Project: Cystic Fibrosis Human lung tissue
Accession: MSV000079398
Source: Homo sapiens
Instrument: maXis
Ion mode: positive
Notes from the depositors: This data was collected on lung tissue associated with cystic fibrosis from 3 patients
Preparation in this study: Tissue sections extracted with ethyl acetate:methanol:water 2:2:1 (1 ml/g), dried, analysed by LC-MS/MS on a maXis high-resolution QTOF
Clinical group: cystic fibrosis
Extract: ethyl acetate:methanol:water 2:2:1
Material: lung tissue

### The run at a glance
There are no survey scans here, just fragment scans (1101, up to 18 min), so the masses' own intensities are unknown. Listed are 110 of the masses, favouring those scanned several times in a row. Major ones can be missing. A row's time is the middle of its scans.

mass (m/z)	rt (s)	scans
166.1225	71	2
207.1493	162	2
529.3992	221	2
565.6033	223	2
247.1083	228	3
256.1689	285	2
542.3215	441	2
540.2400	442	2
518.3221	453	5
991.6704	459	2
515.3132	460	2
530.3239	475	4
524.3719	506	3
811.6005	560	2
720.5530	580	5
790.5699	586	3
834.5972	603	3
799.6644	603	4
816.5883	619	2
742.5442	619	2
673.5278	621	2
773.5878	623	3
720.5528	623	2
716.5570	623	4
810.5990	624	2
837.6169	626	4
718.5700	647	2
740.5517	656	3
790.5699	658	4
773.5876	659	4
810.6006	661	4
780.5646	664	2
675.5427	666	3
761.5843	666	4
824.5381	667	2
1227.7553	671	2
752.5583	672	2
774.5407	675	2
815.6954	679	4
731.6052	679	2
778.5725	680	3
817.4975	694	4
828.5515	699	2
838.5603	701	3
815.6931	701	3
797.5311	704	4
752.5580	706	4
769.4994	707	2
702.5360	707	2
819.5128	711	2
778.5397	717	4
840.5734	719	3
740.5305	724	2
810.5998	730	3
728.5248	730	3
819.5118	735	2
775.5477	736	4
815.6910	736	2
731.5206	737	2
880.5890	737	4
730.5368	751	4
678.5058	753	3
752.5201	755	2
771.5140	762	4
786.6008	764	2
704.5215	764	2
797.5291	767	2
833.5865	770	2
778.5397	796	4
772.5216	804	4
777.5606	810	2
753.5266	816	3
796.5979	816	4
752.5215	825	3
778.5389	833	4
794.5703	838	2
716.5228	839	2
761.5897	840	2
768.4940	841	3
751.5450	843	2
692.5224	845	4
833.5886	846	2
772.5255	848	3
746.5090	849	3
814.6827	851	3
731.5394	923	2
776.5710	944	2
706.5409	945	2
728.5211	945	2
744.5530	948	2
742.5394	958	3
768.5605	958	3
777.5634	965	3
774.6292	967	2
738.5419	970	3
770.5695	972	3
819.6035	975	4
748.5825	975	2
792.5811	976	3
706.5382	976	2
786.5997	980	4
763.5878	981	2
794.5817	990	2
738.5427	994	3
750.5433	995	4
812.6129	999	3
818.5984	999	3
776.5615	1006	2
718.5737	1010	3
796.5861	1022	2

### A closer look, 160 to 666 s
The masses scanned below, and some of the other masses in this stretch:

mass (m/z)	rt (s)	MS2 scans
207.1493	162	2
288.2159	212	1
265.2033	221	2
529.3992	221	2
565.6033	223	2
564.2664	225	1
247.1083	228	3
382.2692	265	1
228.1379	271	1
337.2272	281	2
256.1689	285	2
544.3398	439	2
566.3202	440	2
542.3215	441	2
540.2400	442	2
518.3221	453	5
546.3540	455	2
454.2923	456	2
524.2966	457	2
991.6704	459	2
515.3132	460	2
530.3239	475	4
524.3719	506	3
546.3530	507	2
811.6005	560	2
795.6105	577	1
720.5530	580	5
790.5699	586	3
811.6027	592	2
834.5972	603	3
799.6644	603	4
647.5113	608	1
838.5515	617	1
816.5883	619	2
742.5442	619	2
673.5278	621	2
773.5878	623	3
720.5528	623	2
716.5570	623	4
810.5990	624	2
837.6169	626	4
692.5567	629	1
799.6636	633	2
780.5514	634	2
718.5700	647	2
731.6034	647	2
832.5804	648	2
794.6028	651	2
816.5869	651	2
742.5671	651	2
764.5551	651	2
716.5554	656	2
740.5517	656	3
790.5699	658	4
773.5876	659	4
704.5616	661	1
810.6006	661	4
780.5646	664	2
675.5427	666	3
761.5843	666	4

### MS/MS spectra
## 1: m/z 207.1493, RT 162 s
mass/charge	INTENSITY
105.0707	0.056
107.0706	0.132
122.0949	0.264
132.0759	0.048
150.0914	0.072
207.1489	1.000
C12H19N2O+; most likely C12H18N2O as [M+H]+. No structure assigned.
Candidates for C12H18N2O [M+H]+, with the chance of each: Norlidocaine, CCNCC(=O)Nc1c(C)cccc1C (21%); 2-amino-2',6'-butyroxylidide, CCC(N)C(=O)Nc1c(C)cccc1C (5%); not listed (74%)
Annotated peaks: 207.1489 = precursor; 150.0914 = C9H12NO+ loss of C3H7N; 122.0949 = C8H12N+ loss of C4H7NO; 105.0707 = C8H9+

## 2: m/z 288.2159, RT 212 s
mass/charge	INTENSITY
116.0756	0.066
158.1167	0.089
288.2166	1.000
Composition C15H30NO4+; not identified further. Likely class: Carboxylic acids and derivatives. A better scan would help confirm this.
Annotated peaks: 288.2166 = precursor; 158.1167 = C8H16NO2+

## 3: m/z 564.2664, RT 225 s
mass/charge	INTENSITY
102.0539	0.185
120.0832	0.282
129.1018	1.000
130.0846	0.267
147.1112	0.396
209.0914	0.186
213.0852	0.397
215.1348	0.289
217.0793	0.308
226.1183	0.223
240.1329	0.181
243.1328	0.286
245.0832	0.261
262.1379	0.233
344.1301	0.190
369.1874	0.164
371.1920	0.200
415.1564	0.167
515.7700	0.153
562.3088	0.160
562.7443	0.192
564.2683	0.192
No confident formula. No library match.

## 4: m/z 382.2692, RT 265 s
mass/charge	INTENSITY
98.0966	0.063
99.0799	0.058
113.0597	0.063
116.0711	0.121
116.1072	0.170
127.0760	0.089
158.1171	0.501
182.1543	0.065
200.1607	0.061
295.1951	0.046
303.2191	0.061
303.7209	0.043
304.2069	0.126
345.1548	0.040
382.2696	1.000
Candidate ion formulas, none certain: C20H36N3O4+, score 0.28. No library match.

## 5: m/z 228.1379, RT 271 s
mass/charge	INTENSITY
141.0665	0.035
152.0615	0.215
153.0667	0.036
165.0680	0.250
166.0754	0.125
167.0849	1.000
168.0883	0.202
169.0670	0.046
Candidate ion formulas, none certain: C15H18NO+, score 0.88. If right, neutral C15H17NO, [M+H]+. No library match.

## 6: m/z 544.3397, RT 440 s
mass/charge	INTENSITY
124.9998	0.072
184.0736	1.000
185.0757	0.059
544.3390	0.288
Tentatively the lipid LPC 20:4 (C28H50NO7P, [M+H]+).

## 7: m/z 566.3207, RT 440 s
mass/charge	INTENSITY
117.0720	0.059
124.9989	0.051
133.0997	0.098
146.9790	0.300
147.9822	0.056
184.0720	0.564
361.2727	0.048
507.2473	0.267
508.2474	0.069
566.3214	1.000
Elutes with scan 6, and the two masses fit one molecule, C28H50NO7P, as [M+H]+ there and [M+Na]+ here. That would make the ion C28H50NNaO7P+.
Annotated peaks: 566.3214 = precursor; 508.2474 = C24H40NNaO7P+ loss of C4H10; 507.2473 = C25H41NaO7P+ loss of C3H9N

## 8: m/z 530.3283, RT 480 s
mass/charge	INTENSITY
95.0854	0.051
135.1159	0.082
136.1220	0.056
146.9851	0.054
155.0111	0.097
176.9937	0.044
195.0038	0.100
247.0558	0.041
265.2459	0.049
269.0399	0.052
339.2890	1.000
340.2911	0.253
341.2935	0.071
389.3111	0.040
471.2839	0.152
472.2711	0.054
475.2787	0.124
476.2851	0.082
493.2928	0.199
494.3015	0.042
Tentatively the lipid LPE 22:4 (C27H48NO7P, [M+H]+).
Annotated peaks: 494.3015 = C27H45NO5P+ loss of 2 H2O; 475.2787 = C24H44O7P+ loss of C3H5N; 471.2839 = C25H44O6P+ loss of C2H5NO; 339.2890 = C21H39O3+; 195.0038 = C5H8O6P+; 176.9937 = C5H6O5P+; 135.1159 = C10H15+; 95.0854 = C7H11+

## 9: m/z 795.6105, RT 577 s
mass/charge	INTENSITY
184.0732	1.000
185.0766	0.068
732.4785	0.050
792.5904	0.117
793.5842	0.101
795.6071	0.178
Likely the lipid PC O-38:5 (C46H84NO7P, [M+H]+). The selected precursor is its M+1 isotope peak.

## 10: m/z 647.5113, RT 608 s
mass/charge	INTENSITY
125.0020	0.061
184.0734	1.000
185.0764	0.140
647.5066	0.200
C35H72N2O6P+; most likely C35H71N2O6P as [M+H]+. No structure assigned. Likely class: Sphingolipids.

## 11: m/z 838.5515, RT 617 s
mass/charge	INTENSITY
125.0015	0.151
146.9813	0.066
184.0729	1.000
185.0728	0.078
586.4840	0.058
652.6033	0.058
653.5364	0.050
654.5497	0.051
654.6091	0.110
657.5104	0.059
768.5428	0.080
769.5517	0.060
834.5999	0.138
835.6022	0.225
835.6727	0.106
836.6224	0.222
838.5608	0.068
Best ion formula, uncertain: C46H81NO10P+. Likely class: Glycerophospholipids.
Annotated peaks: 838.5608 = precursor; 652.6033 = C44H78NO2+; 586.4840 = C37H64NO4+

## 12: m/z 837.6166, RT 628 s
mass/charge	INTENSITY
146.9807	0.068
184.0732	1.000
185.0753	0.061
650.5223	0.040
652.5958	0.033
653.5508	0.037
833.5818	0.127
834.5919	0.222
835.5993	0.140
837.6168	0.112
Best ion formula, uncertain: C47H86N2O8P+. This ion alone may not settle the call.

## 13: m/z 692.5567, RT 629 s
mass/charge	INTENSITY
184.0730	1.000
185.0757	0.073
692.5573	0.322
C38H79NO7P+; most likely C38H78NO7P as [M+H]+. No structure assigned. Likely class: Glycerophospholipids.

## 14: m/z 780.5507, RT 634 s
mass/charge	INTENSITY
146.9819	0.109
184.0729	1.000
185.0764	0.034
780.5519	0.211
Best ion formula, uncertain: C42H80NNaO8P+. Likely class: Glycerophospholipids.

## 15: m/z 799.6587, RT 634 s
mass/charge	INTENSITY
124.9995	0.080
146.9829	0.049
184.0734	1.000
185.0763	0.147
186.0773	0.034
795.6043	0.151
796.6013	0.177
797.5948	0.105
Likely the lipid SM 41:2;O2 (C46H91N2O6P, [M+H]+).

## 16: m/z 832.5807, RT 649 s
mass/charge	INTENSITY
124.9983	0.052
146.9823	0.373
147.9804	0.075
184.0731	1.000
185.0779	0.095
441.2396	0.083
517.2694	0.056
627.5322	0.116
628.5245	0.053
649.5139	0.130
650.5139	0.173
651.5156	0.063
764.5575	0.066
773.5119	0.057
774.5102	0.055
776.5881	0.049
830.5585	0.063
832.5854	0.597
Best ion formula, uncertain: C46H84NNaO8P+. Likely class: Glycerophospholipids.
Annotated peaks: 832.5854 = precursor; 774.5102 = C42H74NNaO8P+ loss of C4H10; 773.5119 = C43H75NaO8P+ loss of C3H9N; 517.2694 = C27H43NaO6P+; 147.9804 = C3H3NO4P+

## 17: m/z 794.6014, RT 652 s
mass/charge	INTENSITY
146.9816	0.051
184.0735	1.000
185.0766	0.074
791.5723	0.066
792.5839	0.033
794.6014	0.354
Best ion formula, uncertain: C46H85NO7P+. Likely class: Glycerophospholipids.

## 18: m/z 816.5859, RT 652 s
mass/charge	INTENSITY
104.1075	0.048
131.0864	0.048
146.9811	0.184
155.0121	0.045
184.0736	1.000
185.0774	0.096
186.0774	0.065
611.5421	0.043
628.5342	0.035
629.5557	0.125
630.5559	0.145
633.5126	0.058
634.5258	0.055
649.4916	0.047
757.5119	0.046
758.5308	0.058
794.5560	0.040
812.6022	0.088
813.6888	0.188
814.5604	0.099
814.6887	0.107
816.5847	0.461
Best ion formula, uncertain: C46H84NNaO7P+. Likely class: Glycerophospholipids. A better scan would help confirm this.
Annotated peaks: 816.5847 = precursor; 757.5119 = C43H75NaO7P+ loss of C3H9N; 629.5557 = C41H73O4+; 131.0864 = C10H11+; 104.1075 = C5H14NO+

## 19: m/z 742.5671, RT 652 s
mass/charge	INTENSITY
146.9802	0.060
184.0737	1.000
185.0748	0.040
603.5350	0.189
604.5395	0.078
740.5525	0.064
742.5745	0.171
Best ion formula, uncertain: C40H82NNaO7P+. This ion alone may not settle the call.

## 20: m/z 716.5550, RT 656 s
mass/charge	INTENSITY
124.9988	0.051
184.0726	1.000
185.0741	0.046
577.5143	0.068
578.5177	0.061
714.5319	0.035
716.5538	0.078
C40H79NO7P+; most likely C40H78NO7P as [M+H]+. No structure assigned. Likely class: Glycerophospholipids.
Annotated peaks: 716.5538 = precursor; 578.5177 = C36H68NO4+

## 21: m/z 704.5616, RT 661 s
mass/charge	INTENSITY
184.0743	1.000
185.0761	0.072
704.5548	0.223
C39H79NO7P+; most likely C39H78NO7P as [M+H]+. No structure assigned. Likely class: Glycerophospholipids.

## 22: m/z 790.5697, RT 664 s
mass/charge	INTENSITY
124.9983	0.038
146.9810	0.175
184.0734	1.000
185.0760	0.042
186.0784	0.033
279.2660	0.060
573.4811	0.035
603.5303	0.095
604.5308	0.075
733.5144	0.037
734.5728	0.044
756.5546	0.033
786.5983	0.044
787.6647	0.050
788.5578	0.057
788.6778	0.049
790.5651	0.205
Likely the lipid PC O-38:7 (C46H80NO7P, [M+H]+). A better scan would help confirm this.
Annotated peaks: 790.5651 = precursor; 604.5308 = C38H70NO4+; 279.2660 = C19H35O+

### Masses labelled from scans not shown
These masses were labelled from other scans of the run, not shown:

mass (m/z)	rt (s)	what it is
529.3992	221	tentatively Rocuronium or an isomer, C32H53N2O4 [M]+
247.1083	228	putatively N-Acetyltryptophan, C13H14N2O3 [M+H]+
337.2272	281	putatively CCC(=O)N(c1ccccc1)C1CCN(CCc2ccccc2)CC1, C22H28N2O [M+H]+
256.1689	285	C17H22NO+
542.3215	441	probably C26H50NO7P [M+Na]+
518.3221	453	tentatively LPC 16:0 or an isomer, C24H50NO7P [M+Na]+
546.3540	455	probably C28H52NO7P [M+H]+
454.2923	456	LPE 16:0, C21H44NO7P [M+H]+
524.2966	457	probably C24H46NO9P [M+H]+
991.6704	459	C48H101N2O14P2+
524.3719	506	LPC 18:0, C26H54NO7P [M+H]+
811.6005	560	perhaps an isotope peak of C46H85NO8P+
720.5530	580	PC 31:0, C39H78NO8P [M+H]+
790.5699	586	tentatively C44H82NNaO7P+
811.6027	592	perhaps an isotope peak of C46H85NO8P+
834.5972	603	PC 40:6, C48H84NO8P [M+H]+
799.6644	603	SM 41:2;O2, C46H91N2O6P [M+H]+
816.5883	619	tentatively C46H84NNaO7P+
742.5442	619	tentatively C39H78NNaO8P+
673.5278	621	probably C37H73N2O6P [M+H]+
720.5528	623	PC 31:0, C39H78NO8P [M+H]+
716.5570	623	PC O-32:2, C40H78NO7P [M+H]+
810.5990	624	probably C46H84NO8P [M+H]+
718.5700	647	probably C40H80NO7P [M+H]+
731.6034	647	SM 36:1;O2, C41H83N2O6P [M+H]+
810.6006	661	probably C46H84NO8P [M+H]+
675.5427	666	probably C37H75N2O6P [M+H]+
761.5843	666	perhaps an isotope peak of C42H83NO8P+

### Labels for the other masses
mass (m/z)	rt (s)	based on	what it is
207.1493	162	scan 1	probably C12H18N2O [M+H]+
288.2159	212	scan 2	probably C15H30NO4+
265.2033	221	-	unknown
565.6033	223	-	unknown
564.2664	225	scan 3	unknown
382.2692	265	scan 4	unknown
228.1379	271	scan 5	unknown
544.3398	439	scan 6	tentatively LPC 20:4, C28H50NO7P [M+H]+
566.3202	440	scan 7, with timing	probably [M+Na]+ of the molecule that gives 544.3398 (tentatively LPC 20:4)
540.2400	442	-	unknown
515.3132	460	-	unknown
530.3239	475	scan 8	tentatively LPE 22:4, C27H48NO7P [M+H]+
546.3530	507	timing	probably [M+Na]+ of the molecule that gives 524.3719 (LPC 18:0)
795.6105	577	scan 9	perhaps an isotope peak of C46H85NO7P+
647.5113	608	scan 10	probably C35H71N2O6P [M+H]+
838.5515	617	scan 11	tentatively C46H81NO10P+
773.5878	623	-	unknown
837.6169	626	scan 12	tentatively C47H86N2O8P+
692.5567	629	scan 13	probably C38H78NO7P [M+H]+
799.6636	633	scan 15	likely SM 41:2;O2, C46H91N2O6P [M+H]+
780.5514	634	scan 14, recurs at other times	tentatively C42H80NNaO8P+ (perhaps background, or a peak's tail)
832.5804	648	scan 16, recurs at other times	tentatively C46H84NNaO8P+ (perhaps background, or a peak's tail)
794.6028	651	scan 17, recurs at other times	tentatively C46H85NO7P+ (perhaps background, or a peak's tail)
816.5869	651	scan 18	tentatively C46H84NNaO7P+
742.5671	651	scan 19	tentatively C40H82NNaO7P+
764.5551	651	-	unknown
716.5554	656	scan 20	probably C40H78NO7P [M+H]+
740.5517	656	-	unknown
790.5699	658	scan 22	likely PC O-38:7, C46H80NO7P [M+H]+
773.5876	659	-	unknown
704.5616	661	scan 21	probably C39H78NO7P [M+H]+
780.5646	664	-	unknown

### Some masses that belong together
- At 439 s, 2 masses probably come from one molecule, tentatively LPC 20:4 (C28H50NO7P): 544.3398 [M+H]+ and 566.3202 [M+Na]+.
- At 506 s, 2 masses probably come from one molecule, LPC 18:0 (C26H54NO7P): 524.3719 [M+H]+ and 546.3530 [M+Na]+.